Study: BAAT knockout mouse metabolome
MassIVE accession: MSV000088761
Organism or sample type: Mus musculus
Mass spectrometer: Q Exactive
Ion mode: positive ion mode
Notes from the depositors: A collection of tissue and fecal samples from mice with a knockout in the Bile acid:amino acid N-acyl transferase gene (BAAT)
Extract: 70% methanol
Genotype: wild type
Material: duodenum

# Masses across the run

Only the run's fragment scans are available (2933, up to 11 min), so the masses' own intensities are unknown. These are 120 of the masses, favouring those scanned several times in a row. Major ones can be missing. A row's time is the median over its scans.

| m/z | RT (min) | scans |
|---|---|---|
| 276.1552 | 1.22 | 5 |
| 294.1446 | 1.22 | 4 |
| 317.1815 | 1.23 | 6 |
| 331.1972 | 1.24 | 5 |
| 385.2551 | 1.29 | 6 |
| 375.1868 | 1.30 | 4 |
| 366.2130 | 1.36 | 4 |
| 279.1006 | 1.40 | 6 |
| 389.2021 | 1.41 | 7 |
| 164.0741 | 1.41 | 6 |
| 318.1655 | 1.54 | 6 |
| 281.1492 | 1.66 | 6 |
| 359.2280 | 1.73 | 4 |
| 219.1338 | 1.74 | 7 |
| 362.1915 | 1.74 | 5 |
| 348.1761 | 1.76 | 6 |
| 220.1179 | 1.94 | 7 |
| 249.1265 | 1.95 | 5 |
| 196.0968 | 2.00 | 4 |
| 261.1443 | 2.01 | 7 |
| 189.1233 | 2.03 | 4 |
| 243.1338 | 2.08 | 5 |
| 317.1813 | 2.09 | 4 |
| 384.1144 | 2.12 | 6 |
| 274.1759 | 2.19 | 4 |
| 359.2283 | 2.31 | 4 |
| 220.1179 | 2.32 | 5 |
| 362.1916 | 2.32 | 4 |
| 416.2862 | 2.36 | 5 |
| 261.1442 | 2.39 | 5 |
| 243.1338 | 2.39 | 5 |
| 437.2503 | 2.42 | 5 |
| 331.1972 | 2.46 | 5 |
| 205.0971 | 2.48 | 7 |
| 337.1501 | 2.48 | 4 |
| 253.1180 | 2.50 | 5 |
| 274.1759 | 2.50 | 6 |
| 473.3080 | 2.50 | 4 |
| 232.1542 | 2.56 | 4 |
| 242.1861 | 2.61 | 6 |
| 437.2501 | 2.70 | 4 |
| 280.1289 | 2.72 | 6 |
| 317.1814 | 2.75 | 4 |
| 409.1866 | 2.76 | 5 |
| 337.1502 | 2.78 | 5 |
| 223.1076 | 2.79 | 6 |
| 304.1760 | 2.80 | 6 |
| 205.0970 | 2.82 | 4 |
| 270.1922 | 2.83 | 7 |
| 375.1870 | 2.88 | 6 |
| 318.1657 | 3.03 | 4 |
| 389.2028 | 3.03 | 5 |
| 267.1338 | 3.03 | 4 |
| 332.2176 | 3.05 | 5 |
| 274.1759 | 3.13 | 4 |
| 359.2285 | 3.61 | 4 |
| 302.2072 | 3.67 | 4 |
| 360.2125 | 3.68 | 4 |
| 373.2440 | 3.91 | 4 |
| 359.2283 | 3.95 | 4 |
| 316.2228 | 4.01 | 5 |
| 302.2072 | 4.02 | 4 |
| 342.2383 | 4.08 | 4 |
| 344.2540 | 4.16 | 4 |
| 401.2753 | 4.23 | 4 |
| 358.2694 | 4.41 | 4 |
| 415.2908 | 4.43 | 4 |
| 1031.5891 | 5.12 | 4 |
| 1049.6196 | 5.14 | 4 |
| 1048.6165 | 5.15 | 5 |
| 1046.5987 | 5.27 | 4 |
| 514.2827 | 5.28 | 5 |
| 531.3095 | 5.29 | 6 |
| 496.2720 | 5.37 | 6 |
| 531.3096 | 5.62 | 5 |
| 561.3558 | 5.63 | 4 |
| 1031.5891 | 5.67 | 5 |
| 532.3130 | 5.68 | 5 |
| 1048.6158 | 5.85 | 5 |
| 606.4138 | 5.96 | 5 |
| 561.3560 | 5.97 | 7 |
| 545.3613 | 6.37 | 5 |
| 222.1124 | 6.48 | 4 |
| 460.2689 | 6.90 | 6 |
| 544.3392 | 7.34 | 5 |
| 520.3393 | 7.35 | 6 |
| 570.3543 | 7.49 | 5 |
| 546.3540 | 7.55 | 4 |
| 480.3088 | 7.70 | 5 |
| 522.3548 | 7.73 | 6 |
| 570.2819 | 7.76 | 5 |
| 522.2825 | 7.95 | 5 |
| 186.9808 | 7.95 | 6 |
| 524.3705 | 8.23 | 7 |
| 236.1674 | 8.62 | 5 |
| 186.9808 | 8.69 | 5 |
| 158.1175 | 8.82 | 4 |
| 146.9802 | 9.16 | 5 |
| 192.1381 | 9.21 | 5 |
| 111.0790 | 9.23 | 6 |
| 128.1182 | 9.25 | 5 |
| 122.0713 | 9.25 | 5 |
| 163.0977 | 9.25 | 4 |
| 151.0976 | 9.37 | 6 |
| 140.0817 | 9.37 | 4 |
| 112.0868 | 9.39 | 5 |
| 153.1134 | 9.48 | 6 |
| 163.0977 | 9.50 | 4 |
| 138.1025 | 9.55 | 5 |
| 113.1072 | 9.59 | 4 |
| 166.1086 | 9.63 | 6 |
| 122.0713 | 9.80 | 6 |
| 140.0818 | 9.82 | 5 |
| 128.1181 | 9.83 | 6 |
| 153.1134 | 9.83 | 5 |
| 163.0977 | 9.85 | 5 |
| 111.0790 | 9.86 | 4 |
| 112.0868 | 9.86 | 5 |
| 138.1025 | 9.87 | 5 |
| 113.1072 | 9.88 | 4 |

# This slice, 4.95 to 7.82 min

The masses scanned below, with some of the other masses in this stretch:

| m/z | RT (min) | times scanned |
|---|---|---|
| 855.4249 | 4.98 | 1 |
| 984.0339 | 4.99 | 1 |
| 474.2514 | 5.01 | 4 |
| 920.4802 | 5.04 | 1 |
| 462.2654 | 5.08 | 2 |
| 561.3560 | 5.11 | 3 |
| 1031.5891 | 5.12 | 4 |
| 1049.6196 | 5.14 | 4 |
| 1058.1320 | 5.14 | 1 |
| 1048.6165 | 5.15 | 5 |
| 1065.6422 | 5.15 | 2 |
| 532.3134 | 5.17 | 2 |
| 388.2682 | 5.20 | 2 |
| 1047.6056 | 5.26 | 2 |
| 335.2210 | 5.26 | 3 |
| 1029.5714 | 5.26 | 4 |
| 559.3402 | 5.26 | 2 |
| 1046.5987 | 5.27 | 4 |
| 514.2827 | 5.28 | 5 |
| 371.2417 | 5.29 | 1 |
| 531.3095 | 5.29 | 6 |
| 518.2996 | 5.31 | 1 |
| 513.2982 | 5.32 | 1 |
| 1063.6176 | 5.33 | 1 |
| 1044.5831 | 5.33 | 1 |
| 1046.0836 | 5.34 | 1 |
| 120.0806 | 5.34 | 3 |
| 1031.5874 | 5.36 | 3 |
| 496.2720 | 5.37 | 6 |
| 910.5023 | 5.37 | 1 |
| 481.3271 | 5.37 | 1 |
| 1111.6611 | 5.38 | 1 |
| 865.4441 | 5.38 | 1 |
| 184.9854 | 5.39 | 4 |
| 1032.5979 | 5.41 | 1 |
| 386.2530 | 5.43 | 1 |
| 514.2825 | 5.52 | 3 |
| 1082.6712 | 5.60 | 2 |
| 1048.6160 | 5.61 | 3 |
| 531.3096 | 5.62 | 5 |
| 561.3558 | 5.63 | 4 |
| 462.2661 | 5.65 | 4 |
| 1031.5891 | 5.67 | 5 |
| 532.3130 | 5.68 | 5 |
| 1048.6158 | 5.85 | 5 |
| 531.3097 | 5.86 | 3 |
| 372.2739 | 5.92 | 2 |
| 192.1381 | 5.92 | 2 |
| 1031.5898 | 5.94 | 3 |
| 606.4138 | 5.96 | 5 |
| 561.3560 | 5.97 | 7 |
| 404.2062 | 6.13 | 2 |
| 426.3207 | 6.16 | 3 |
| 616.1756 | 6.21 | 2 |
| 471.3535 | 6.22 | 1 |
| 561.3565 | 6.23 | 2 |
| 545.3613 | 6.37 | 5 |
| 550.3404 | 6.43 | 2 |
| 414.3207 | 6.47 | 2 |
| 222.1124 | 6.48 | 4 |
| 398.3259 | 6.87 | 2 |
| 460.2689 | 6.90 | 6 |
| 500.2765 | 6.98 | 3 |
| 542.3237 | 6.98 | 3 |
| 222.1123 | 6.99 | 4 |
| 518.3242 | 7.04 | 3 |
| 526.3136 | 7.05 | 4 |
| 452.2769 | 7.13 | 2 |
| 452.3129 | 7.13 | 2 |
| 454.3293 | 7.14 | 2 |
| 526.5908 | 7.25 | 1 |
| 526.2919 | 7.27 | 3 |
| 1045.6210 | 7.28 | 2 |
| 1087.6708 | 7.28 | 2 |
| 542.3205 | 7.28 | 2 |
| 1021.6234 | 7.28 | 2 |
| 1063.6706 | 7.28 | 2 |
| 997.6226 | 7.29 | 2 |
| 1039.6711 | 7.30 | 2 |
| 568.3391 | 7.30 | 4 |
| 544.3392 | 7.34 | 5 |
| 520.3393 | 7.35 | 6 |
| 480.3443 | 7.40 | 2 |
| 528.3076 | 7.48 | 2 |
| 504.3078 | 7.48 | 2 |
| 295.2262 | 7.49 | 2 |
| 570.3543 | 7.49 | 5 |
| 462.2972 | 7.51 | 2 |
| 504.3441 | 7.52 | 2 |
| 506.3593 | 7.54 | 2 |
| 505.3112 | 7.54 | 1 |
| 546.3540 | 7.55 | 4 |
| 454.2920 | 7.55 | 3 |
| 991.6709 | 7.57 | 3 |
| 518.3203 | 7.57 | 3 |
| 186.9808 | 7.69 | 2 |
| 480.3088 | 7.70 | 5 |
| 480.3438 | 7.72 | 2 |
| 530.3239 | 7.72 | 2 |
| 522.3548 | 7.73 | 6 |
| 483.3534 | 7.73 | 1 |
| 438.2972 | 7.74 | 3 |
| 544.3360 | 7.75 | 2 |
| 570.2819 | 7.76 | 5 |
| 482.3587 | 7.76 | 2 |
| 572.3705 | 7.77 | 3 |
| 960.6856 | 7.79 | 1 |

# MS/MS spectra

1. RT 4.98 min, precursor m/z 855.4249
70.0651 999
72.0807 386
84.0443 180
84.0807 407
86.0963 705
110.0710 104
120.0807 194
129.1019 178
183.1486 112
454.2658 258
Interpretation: Fragments with one fitting formula: 129.1019 C6H13N2O+, 120.0807 C8H10N+, 110.0710 C5H8N3+, 86.0963 C5H12N+, 84.0807 C5H10N+, 84.0443 C4H6NO+, 72.0807 C4H10N+, 70.0651 C4H8N+. Often a marker: 120.0807 (phenylalanine immonium), 86.0963 (leucine or isoleucine immonium), 84.0807 (lysine or pipecolate immonium); isomers are possible.

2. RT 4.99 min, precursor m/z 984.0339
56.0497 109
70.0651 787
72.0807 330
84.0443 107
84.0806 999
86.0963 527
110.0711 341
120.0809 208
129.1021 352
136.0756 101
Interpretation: Fragments with one fitting formula: 136.0756 C8H10NO+, 129.1021 C6H13N2O+, 120.0809 C8H10N+, 110.0711 C5H8N3+, 86.0963 C5H12N+, 84.0806 C5H10N+, 84.0443 C4H6NO+, 72.0807 C4H10N+, 70.0651 C4H8N+, 56.0497 C3H6N+. Often a marker: 120.0809 (phenylalanine immonium), 110.0711 (histidine immonium), 86.0963 (leucine or isoleucine immonium); isomers are possible.

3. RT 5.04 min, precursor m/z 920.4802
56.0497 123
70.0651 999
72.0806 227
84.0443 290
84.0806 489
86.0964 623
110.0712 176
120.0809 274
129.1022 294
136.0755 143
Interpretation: Fragments with one fitting formula: 136.0755 C8H10NO+, 129.1022 C6H13N2O+, 120.0809 C8H10N+, 110.0712 C5H8N3+, 86.0964 C5H12N+, 84.0806 C5H10N+, 84.0443 C4H6NO+, 72.0806 C4H10N+, 70.0651 C4H8N+, 56.0497 C3H6N+. Often a marker: 120.0809 (phenylalanine immonium), 110.0712 (histidine immonium), 86.0964 (leucine or isoleucine immonium); isomers are possible.

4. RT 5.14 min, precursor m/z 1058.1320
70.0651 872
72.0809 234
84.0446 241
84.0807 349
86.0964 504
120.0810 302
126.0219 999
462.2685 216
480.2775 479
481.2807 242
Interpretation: Fragments with one fitting formula: 120.0810 C8H10N+, 86.0964 C5H12N+, 84.0807 C5H10N+, 84.0446 C4H6NO+, 72.0809 C4H10N+, 70.0651 C4H8N+. Often a marker: 120.0810 (phenylalanine immonium), 86.0964 (leucine or isoleucine immonium), 84.0807 (lysine or pipecolate immonium); isomers are possible.

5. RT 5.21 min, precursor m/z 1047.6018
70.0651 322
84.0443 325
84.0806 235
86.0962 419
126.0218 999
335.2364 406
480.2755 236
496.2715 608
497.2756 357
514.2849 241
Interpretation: Fragments with one fitting formula: 86.0962 C5H12N+, 84.0806 C5H10N+, 84.0443 C4H6NO+, 70.0651 C4H8N+. Often a marker: 86.0962 (leucine or isoleucine immonium), 84.0806 (lysine or pipecolate immonium), 84.0443 (glutamate or glutamine fragment); isomers are possible.

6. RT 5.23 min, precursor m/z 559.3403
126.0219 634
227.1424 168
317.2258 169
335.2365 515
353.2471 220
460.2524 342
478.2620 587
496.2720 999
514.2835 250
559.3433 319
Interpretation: Neutral losses: C2H7N to 514.2835. Candidate ion formulas, none certain: C28H51N2O7S+, score 0.22.

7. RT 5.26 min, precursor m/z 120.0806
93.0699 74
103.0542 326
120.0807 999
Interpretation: The ion is C8H10N+. A better scan would help confirm this.
Peak formulas, by exact mass:
- 93.0699: C7H9+ loss of HCN
- 103.0542: C8H7+ loss of NH3
- 120.0807: C8H10N+ (precursor)

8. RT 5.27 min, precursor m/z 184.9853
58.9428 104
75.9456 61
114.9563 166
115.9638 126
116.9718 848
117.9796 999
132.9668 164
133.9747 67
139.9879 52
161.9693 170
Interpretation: Likely inorganic or metal-containing ion.

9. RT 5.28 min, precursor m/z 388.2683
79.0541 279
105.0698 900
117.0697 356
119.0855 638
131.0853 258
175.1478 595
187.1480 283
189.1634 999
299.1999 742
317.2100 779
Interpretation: Likely 6-keto-PGF1a, CCCCCC(O)C=CC1C(O)CC(O)C1CC(=O)CCCCC(=O)O or a close isomer (C20H34O6, [M+NH4]+).
Possible structures for C20H34O6 [M+NH4]+ (probability):
- 6-keto-PGF1a, CCCCCC(O)C=CC1C(O)CC(O)C1CC(=O)CCCCC(=O)O: 50%
- CCCCCC(O)C=CC1C(O)CC2OC(C(O)CCCC(=O)O)CC21: 10%
- CCCCCC(O)C=CC1C(O)CC(O)C1CC1OC1CCCC(=O)O: 7%
- CCCCCC=CCC(O)C=CC1OC(C(O)CCCC(=O)O)CC1O: 4%
- not listed: 29%
Peak formulas, by exact mass:
- 79.0541: C6H7+
- 105.0698: C8H9+
- 117.0697: C9H9+
- 119.0855: C9H11+
- 131.0853: C10H11+
- 175.1478: C13H19+
- 187.1480: C14H19+
- 189.1634: C14H21+
- 299.1999: C20H27O2+
- 317.2100: C20H29O3+

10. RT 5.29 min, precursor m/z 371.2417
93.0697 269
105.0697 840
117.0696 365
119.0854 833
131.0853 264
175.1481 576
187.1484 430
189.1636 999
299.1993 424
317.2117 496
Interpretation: Best ion formula, uncertain: C20H35O6+. Another ion of the same compound would help confirm this.
Peak formulas, by exact mass:
- 93.0697: C7H9+
- 105.0697: C8H9+
- 117.0696: C9H9+
- 119.0854: C9H11+
- 131.0853: C10H11+
- 175.1481: C13H19+ loss of C7H16O6
- 187.1484: C14H19+
- 189.1636: C14H21+ loss of C6H14O6
- 299.1993: C20H27O2+
- 317.2117: C20H29O3+ loss of 3 H2O

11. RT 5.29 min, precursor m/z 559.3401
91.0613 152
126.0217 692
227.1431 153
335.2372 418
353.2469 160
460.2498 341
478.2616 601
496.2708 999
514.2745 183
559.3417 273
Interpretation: Best ion formula, uncertain: C28H51N2O7S+. Another ion of the same compound would help confirm this.
Peak formulas, by exact mass:
- 126.0217: C2H8NO3S+
- 227.1431: C16H19O+
- 353.2469: C16H37N2O4S+
- 460.2498: C26H38NO4S+
- 478.2616: C26H40NO5S+
- 496.2708: C26H42NO6S+
- 559.3417: C28H51N2O7S+ (precursor)

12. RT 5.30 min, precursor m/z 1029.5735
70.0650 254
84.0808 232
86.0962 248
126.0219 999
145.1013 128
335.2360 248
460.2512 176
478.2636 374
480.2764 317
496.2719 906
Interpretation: Fragments with one fitting formula: 145.1013 C11H13+, 86.0962 C5H12N+, 84.0808 C5H10N+, 70.0650 C4H8N+. Often a marker: 86.0962 (leucine or isoleucine immonium), 84.0808 (lysine or pipecolate immonium), 70.0650 (proline immonium); isomers are possible.

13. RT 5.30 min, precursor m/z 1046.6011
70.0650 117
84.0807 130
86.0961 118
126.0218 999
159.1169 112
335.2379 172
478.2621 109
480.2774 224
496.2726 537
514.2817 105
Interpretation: Fragments with one fitting formula: 159.1169 C12H15+, 86.0961 C5H12N+, 84.0807 C5H10N+, 70.0650 C4H8N+.

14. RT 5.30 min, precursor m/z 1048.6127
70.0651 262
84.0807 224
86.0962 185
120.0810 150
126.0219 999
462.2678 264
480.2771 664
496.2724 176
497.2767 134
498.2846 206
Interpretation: Best ion formula, uncertain: C52H94N3O14S2+. Another ion of the same compound would help confirm this.
Peak formulas, by exact mass:
- 70.0651: C4H8N+
- 84.0807: C5H10N+
- 86.0962: C5H12N+
- 120.0810: C8H10N+
- 126.0219: C2H8NO3S+
- 480.2771: C26H42NO5S+
- 496.2724: C26H42NO6S+
- 497.2767: C23H45O9S+

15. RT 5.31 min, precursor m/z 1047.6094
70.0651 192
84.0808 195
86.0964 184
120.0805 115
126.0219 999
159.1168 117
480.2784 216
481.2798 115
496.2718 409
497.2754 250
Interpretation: Fragments with one fitting formula: 159.1168 C12H15+, 120.0805 C8H10N+, 86.0964 C5H12N+, 84.0808 C5H10N+, 70.0651 C4H8N+. Often a marker: 86.0964 (leucine or isoleucine immonium), 84.0808 (lysine or pipecolate immonium), 70.0651 (proline immonium); isomers are possible.

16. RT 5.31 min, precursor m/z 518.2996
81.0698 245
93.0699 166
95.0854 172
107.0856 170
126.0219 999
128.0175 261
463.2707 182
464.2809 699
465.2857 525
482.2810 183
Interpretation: Fragments with one fitting formula: 107.0856 C8H11+, 95.0854 C7H11+, 93.0699 C7H9+, 81.0698 C6H9+.

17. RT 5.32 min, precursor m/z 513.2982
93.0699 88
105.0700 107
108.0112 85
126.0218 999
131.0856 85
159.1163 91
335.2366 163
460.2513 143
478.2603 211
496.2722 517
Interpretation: C26H45N2O6S+; most likely C26H41NO6S as [M+NH4]+. No structure assigned.
Possible structures for C26H41NO6S [M+NH4]+ (probability):
- CC(CCC(=O)NCCS(=O)(=O)O)C1CCC2C3C(=O)CC4CC(=O)CCC4(C)C3CCC12C (in silico): 11%
- CC(CCC(=O)NCCS(=O)(=O)O)C1CCC2C3CCC4CC(O)CCC4(C)C3=CC(=O)C12C (in silico): 3%
- not listed: 86%
Peak formulas, by exact mass:
- 93.0699: C7H9+
- 105.0700: C8H9+
- 108.0112: C2H6NO2S+
- 126.0218: C2H8NO3S+
- 131.0856: C10H11+
- 159.1163: C12H15+
- 460.2513: C26H38NO4S+ loss of 2 H2O + NH3
- 478.2603: C26H40NO5S+ loss of H2O + NH3
- 496.2722: C26H42NO6S+ loss of NH3

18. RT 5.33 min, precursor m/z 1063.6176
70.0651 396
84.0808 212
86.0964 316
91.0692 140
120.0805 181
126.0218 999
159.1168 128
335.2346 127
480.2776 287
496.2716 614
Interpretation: Fragments with one fitting formula: 159.1168 C12H15+, 120.0805 C8H10N+, 86.0964 C5H12N+, 84.0808 C5H10N+, 70.0651 C4H8N+. Often a marker: 120.0805 (phenylalanine immonium), 86.0964 (leucine or isoleucine immonium), 84.0808 (lysine or pipecolate immonium); isomers are possible.

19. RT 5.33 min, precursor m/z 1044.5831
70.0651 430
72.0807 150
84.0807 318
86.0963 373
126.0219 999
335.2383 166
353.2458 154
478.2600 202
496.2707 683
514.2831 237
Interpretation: C52H90N3O14S2+; most likely C26H43NO7S as [2M+NH4]+. No structure assigned. Another ion of the same compound would help confirm this.
Peak formulas, by exact mass:
- 70.0651: C4H8N+
- 72.0807: C4H10N+
- 84.0807: C5H10N+
- 86.0963: C5H12N+
- 126.0219: C2H8NO3S+
- 335.2383: C19H33N3S+•

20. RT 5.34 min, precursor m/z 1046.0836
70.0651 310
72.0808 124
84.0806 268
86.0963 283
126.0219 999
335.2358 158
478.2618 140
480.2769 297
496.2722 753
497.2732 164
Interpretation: Fragments with one fitting formula: 86.0963 C5H12N+, 84.0806 C5H10N+, 72.0808 C4H10N+, 70.0651 C4H8N+. Often a marker: 86.0963 (leucine or isoleucine immonium), 84.0806 (lysine or pipecolate immonium), 70.0651 (proline immonium); isomers are possible.

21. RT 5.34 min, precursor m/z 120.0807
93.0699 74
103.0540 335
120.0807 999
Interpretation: The ion is C8H10N+. A better scan would help confirm this.
Peak formulas, by exact mass:
- 93.0699: C7H9+ loss of HCN
- 103.0540: C8H7+ loss of NH3
- 120.0807: C8H10N+ (precursor)

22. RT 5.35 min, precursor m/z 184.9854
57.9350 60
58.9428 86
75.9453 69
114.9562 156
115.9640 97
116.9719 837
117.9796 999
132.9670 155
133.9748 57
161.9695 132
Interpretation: Likely inorganic or metal-containing ion.

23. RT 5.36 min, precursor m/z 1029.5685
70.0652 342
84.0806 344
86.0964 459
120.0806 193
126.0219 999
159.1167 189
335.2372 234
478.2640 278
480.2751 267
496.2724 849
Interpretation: Best ion formula, uncertain: C52H87N2O14S2+. What was isolated is the M+2 isotope of that ion.

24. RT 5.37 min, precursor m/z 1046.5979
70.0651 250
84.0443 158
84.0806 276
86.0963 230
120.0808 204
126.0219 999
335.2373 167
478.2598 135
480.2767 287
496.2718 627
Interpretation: Fragments with one fitting formula: 120.0808 C8H10N+, 86.0963 C5H12N+, 84.0806 C5H10N+, 84.0443 C4H6NO+, 70.0651 C4H8N+. Often a marker: 120.0808 (phenylalanine immonium), 86.0963 (leucine or isoleucine immonium), 84.0806 (lysine or pipecolate immonium); isomers are possible.

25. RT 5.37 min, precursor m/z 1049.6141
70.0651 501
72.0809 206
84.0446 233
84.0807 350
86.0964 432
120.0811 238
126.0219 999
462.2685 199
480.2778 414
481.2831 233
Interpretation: [2M+Na]+ of C27H47NO6S; a weak lead is CC(CCC(=O)NCCS(C)(=O)=O)C1CCC2C3C(O)CC4CC(O)CCC4(C)C3CC(O)C12C or something close to it. Another ion of the same compound would help confirm this.
Peak formulas, by exact mass:
- 70.0651: C4H8N+
- 72.0809: C4H10N+
- 84.0446: C4H6NO+
- 84.0807: C5H10N+
- 86.0964: C5H12N+
- 120.0811: C8H10N+
- 126.0219: C2H8NO3S+

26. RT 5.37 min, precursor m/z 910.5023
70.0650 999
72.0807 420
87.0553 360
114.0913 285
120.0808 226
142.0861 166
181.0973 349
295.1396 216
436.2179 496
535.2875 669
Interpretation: Fragments with one fitting formula: 142.0861 C7H12NO2+, 120.0808 C8H10N+, 114.0913 C6H12NO+, 87.0553 C3H7N2O+, 72.0807 C4H10N+, 70.0650 C4H8N+. Often a marker: 120.0808 (phenylalanine immonium), 70.0650 (proline immonium); isomers are possible.

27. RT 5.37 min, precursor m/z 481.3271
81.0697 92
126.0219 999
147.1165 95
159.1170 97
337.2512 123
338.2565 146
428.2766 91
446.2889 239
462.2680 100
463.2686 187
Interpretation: Best ion formula, uncertain: C26H45N2O6+. Class: Steroids and steroid derivatives.
Peak formulas, by exact mass:
- 81.0697: C6H9+
- 147.1165: C11H15+
- 159.1170: C12H15+
- 337.2512: C24H33O+
- 338.2565: C19H34N2O3+•
- 446.2889: C26H40NO5+ loss of H2O + NH3

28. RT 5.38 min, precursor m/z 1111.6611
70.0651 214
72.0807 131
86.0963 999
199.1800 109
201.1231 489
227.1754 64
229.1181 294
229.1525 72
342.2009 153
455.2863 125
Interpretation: Fragments with one fitting formula: 86.0963 C5H12N+, 72.0807 C4H10N+, 70.0651 C4H8N+. Often a marker: 86.0963 (leucine or isoleucine immonium), 70.0651 (proline immonium); isomers are possible.

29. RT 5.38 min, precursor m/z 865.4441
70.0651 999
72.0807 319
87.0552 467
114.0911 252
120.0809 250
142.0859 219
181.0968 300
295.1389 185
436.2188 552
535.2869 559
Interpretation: Fragments with one fitting formula: 142.0859 C7H12NO2+, 120.0809 C8H10N+, 114.0911 C6H12NO+, 87.0552 C3H7N2O+, 72.0807 C4H10N+, 70.0651 C4H8N+. Often a marker: 120.0809 (phenylalanine immonium), 70.0651 (proline immonium); isomers are possible.

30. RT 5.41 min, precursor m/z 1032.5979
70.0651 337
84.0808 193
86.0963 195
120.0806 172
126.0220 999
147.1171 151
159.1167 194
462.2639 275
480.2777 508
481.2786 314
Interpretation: Fragments with one fitting formula: 159.1167 C12H15+, 147.1171 C11H15+, 120.0806 C8H10N+, 86.0963 C5H12N+, 84.0808 C5H10N+, 70.0651 C4H8N+. Often a marker: 120.0806 (phenylalanine immonium), 86.0963 (leucine or isoleucine immonium), 84.0808 (lysine or pipecolate immonium); isomers are possible.

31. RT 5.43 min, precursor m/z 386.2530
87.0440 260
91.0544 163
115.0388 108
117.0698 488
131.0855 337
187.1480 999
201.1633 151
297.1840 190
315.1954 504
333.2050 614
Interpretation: C20H36NO6+; most likely C20H32O6 as [M+NH4]+. No structure assigned.
Peak formulas, by exact mass:
- 87.0440: C4H7O2+
- 91.0544: C7H7+
- 115.0388: C5H7O3+
- 117.0698: C9H9+
- 131.0855: C10H11+
- 187.1480: C14H19+
- 201.1633: C15H21+
- 297.1840: C20H25O2+
- 315.1954: C20H27O3+
- 333.2050: C20H29O4+ loss of 2 H2O + NH3

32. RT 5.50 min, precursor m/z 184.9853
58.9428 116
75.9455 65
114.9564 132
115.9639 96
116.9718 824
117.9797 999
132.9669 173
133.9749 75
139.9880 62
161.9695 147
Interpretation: Likely inorganic or metal-containing ion.

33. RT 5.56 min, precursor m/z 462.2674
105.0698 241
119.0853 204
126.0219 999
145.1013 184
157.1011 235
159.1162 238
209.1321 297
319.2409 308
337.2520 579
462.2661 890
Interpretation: Best ion formula, uncertain: C26H40NO4S+.
Peak formulas, by exact mass:
- 105.0698: C8H9+
- 119.0853: C9H11+
- 126.0219: C2H8NO3S+
- 145.1013: C11H13+
- 157.1011: C12H13+
- 159.1162: C12H15+
- 209.1321: C16H17+
- 319.2409: C24H31+
- 337.2520: C24H33O+ loss of C2H7NO3S
- 462.2661: C26H40NO4S+ (precursor)

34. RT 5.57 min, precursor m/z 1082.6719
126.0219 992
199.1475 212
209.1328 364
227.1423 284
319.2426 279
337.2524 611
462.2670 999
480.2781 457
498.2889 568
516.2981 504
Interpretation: Unknown.

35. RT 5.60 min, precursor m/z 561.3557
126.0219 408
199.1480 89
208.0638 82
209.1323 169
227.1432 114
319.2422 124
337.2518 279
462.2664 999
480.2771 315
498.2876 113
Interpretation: C28H53N2O7S+; most likely C28H49NO7S as [M+NH4]+. No structure assigned.
Possible structures for C28H49NO7S [M+NH4]+ (probability):
- CCOC1CCC2(C)C(C1)CC(O)C1C2CC(O)C2(C)C(C(C)CCC(=O)NCCS(=O)(=O)O)CCC12 (in silico): 7%
- CCOC1CC2CC(O)CCC2(C)C2CC(O)C3(C)C(C(C)CCC(=O)NCCS(=O)(=O)O)CCC3C12 (in silico): 6%
- not listed: 87%
Peak formulas, by exact mass:
- 126.0219: C2H8NO3S+
- 199.1480: C15H19+
- 208.0638: C7H14NO4S+
- 227.1432: C16H19O+
- 319.2422: C16H35N2O2S+
- 337.2518: C16H37N2O3S+
- 462.2664: C26H40NO4S+
- 480.2771: C26H42NO5S+
- 498.2876: C26H44NO6S+

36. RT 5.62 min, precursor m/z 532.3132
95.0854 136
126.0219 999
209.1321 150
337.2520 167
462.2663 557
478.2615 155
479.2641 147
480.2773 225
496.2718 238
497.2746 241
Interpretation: C26H47N2O7S+; most likely C26H43NO7S as [M+NH4]+. No structure assigned. What was isolated is the M+1 isotope of that ion.

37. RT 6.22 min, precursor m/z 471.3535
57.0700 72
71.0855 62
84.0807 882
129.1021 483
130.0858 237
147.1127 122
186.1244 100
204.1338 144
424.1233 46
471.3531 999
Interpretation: Candidate ion formulas, none certain: C24H47N4O5+, score 0.64. The first would be C24H46N4O5 as [M+H]+. Assuming C24H47N4O5+: assigned product ions: 204.1338 C8H18N3O3+, 186.1244 C8H16N3O2+, 147.1127 C6H15N2O2+, 130.0858 C6H12NO2+, 129.1021 C6H13N2O+, 84.0807 C5H10N+, 71.0855 C5H11+, 57.0700 C4H9+.

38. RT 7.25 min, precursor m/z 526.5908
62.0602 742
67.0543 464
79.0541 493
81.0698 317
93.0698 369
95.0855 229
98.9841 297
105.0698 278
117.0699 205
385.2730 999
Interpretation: Fragments with one fitting formula: 117.0699 C9H9+, 105.0698 C8H9+, 95.0855 C7H11+, 93.0698 C7H9+, 81.0698 C6H9+, 79.0541 C6H7+, 67.0543 C5H7+, 62.0602 C2H8NO+.

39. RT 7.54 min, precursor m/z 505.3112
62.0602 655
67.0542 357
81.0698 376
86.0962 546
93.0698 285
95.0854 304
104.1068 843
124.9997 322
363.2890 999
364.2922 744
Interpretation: Best ion formula, uncertain: C25H47NO7P+. What was isolated is the M+1 isotope of that ion.

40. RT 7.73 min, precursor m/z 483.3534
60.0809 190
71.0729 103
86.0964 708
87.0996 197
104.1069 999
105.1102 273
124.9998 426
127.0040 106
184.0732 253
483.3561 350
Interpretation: Fragments with one fitting formula: 104.1069 C5H14NO+, 86.0964 C5H12N+, 60.0809 C3H10N+. Often a marker: 104.1069 (choline); isomers are possible.

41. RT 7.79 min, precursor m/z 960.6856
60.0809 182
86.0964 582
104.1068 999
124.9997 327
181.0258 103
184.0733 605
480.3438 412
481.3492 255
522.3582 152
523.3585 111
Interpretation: Fragments with one fitting formula: 104.1068 C5H14NO+, 86.0964 C5H12N+, 60.0809 C3H10N+. Often a marker: 104.1068 (choline); isomers are possible.

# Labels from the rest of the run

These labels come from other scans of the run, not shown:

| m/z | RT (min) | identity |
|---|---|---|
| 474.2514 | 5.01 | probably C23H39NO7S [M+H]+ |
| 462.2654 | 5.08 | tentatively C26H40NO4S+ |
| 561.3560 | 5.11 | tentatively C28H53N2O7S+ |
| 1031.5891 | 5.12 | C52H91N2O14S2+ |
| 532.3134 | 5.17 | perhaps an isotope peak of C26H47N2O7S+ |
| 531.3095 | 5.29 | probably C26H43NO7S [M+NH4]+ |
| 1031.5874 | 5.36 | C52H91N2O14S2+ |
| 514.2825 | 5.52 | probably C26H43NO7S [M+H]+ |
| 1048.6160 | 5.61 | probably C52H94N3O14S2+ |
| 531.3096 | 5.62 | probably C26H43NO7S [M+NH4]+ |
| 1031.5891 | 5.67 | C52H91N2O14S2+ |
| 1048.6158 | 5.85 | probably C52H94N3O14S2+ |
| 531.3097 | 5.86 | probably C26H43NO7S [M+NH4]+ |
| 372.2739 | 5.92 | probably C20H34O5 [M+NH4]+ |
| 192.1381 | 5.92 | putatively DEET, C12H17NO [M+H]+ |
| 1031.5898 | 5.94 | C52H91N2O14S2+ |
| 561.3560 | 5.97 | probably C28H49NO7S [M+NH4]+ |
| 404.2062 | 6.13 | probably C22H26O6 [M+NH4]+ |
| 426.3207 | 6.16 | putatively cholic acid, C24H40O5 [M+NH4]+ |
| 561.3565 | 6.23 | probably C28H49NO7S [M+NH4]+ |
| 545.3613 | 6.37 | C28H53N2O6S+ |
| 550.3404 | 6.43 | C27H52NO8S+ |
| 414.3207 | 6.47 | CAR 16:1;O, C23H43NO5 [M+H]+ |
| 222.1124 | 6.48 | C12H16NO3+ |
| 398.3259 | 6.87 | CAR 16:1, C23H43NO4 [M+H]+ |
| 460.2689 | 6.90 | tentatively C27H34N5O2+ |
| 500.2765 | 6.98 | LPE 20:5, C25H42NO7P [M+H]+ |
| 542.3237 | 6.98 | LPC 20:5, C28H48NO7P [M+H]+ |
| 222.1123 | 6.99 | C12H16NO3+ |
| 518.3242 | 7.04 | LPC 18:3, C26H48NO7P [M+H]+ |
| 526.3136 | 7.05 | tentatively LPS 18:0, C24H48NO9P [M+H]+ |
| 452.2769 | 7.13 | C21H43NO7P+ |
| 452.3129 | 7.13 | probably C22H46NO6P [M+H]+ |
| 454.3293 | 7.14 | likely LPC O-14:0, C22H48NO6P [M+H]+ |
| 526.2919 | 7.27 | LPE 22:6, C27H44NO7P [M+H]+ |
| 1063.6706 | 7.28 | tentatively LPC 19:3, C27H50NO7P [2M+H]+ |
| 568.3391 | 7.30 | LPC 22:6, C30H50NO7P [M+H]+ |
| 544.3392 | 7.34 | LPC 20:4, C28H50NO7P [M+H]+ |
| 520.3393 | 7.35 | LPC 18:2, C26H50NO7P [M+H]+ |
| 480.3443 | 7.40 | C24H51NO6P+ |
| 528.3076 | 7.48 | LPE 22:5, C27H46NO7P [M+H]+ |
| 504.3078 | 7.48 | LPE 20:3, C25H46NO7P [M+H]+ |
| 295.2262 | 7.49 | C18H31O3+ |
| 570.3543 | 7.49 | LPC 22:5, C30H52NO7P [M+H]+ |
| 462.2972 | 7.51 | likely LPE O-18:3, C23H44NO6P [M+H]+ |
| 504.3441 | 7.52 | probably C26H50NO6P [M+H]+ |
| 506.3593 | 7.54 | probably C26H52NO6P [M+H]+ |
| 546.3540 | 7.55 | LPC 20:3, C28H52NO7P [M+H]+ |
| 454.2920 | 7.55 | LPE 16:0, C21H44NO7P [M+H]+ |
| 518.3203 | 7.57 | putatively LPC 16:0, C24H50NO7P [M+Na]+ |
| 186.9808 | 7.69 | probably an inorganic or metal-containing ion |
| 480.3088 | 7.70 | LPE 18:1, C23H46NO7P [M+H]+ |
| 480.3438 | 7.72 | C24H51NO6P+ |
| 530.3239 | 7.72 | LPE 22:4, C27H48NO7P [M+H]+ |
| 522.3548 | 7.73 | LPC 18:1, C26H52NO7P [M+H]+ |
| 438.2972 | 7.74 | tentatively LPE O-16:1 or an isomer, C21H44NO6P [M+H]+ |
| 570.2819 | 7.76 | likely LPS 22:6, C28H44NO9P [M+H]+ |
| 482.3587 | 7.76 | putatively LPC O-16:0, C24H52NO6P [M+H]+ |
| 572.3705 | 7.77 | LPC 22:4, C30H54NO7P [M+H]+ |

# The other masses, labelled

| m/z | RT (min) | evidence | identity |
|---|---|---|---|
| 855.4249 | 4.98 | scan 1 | not assigned |
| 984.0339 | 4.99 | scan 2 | not assigned |
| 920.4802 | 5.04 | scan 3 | not assigned |
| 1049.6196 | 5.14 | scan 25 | tentatively CC(CCC(=O)NCCS(C)(=O)=O)C1CCC2C3C(O)CC4CC(O)CCC4(C)C3CC(O)C12C or an isomer, C27H47NO6S [2M+Na]+ |
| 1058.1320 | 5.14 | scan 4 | not assigned |
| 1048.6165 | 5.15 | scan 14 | tentatively C52H94N3O14S2+ |
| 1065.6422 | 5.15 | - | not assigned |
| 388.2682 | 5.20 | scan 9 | likely 6-keto-PGF1a or an isomer, C20H34O6 [M+NH4]+ |
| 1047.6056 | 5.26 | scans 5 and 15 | not assigned |
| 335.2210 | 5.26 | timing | probably [M+H-2H2O]+ of the molecule that gives 388.2682 (likely 6-keto-PGF1a or an isomer) |
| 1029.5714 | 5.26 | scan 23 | perhaps an isotope peak of C52H87N2O14S2+ |
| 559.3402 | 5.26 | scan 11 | tentatively C28H51N2O7S+ |
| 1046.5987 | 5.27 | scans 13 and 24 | not assigned |
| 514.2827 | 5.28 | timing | probably [M+H]+ of the molecule that gives 531.3095 (C26H43NO7S) |
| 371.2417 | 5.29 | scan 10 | tentatively C20H35O6+ |
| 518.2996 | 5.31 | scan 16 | not assigned |
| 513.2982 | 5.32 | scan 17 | probably C26H41NO6S [M+NH4]+ |
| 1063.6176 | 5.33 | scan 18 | not assigned |
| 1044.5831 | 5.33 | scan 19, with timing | probably [2M+NH4]+ of the molecule that gives 531.3095 (C26H43NO7S) |
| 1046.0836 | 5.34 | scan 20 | not assigned |
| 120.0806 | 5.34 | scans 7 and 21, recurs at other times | probably C8H10N+ (perhaps background, or a peak's tail) |
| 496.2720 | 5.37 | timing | probably [M+H-H2O]+ of the molecule that gives 531.3095 (C26H43NO7S) |
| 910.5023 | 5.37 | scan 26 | not assigned |
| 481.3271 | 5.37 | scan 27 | tentatively C26H45N2O6+ |
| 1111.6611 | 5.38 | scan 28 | not assigned |
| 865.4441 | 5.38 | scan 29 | not assigned |
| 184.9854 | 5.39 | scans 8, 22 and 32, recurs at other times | probably an inorganic or metal-containing ion (perhaps background, or a peak's tail) |
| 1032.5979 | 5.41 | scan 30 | not assigned |
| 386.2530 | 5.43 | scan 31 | probably C20H32O6 [M+NH4]+ |
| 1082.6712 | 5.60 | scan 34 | not assigned |
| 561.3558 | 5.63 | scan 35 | probably C28H49NO7S [M+NH4]+ |
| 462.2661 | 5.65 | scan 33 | tentatively C26H40NO4S+ |
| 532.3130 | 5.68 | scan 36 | perhaps an isotope peak of C26H47N2O7S+ |
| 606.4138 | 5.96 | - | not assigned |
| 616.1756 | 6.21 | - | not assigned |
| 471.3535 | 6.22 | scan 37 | not assigned |
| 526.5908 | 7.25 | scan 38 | not assigned |
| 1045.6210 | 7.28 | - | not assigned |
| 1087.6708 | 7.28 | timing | probably [2M+H]+ of the molecule that gives 544.3392 (LPC 20:4) |
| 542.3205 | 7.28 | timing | probably [M+Na]+ of the molecule that gives 520.3393 (LPC 18:2) |
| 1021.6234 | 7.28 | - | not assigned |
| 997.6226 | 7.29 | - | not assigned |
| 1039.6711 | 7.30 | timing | probably [2M+H]+ of the molecule that gives 520.3393 (LPC 18:2) |
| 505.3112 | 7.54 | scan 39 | perhaps an isotope peak of C25H47NO7P+ |
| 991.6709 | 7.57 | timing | probably [2M+H]+ of the molecule that gives 518.3203 (putatively LPC 16:0) |
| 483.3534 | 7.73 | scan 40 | not assigned |
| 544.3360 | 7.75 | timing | probably [M+Na]+ of the molecule that gives 522.3548 (LPC 18:1) |
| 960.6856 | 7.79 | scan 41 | not assigned |

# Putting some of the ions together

- At 5.20 min, 2 masses probably come from one molecule, likely 6-keto-PGF1a or an isomer (C20H34O6): 388.2682 [M+NH4]+ and 335.2210 [M+H-2H2O]+.
- At 5.29 min, 4 masses probably come from one molecule, C26H43NO7S: 531.3095 [M+NH4]+, 514.2827 [M+H]+, 496.2720 [M+H-H2O]+ and 1044.5831 [2M+NH4]+.
- At 7.34 min, 2 masses probably come from one molecule, LPC 20:4 (C28H50NO7P): 544.3392 [M+H]+ and 1087.6708 [2M+H]+.
- At 7.35 min, 3 masses probably come from one molecule, LPC 18:2 (C26H50NO7P): 520.3393 [M+H]+, 542.3205 [M+Na]+ and 1039.6711 [2M+H]+.
- At 7.57 min, 2 masses probably come from one molecule, putatively LPC 16:0 (C24H50NO7P): 518.3203 [M+Na]+ and 991.6709 [2M+H]+.
- At 7.73 min, 2 masses probably come from one molecule, LPC 18:1 (C26H52NO7P): 522.3548 [M+H]+ and 544.3360 [M+Na]+.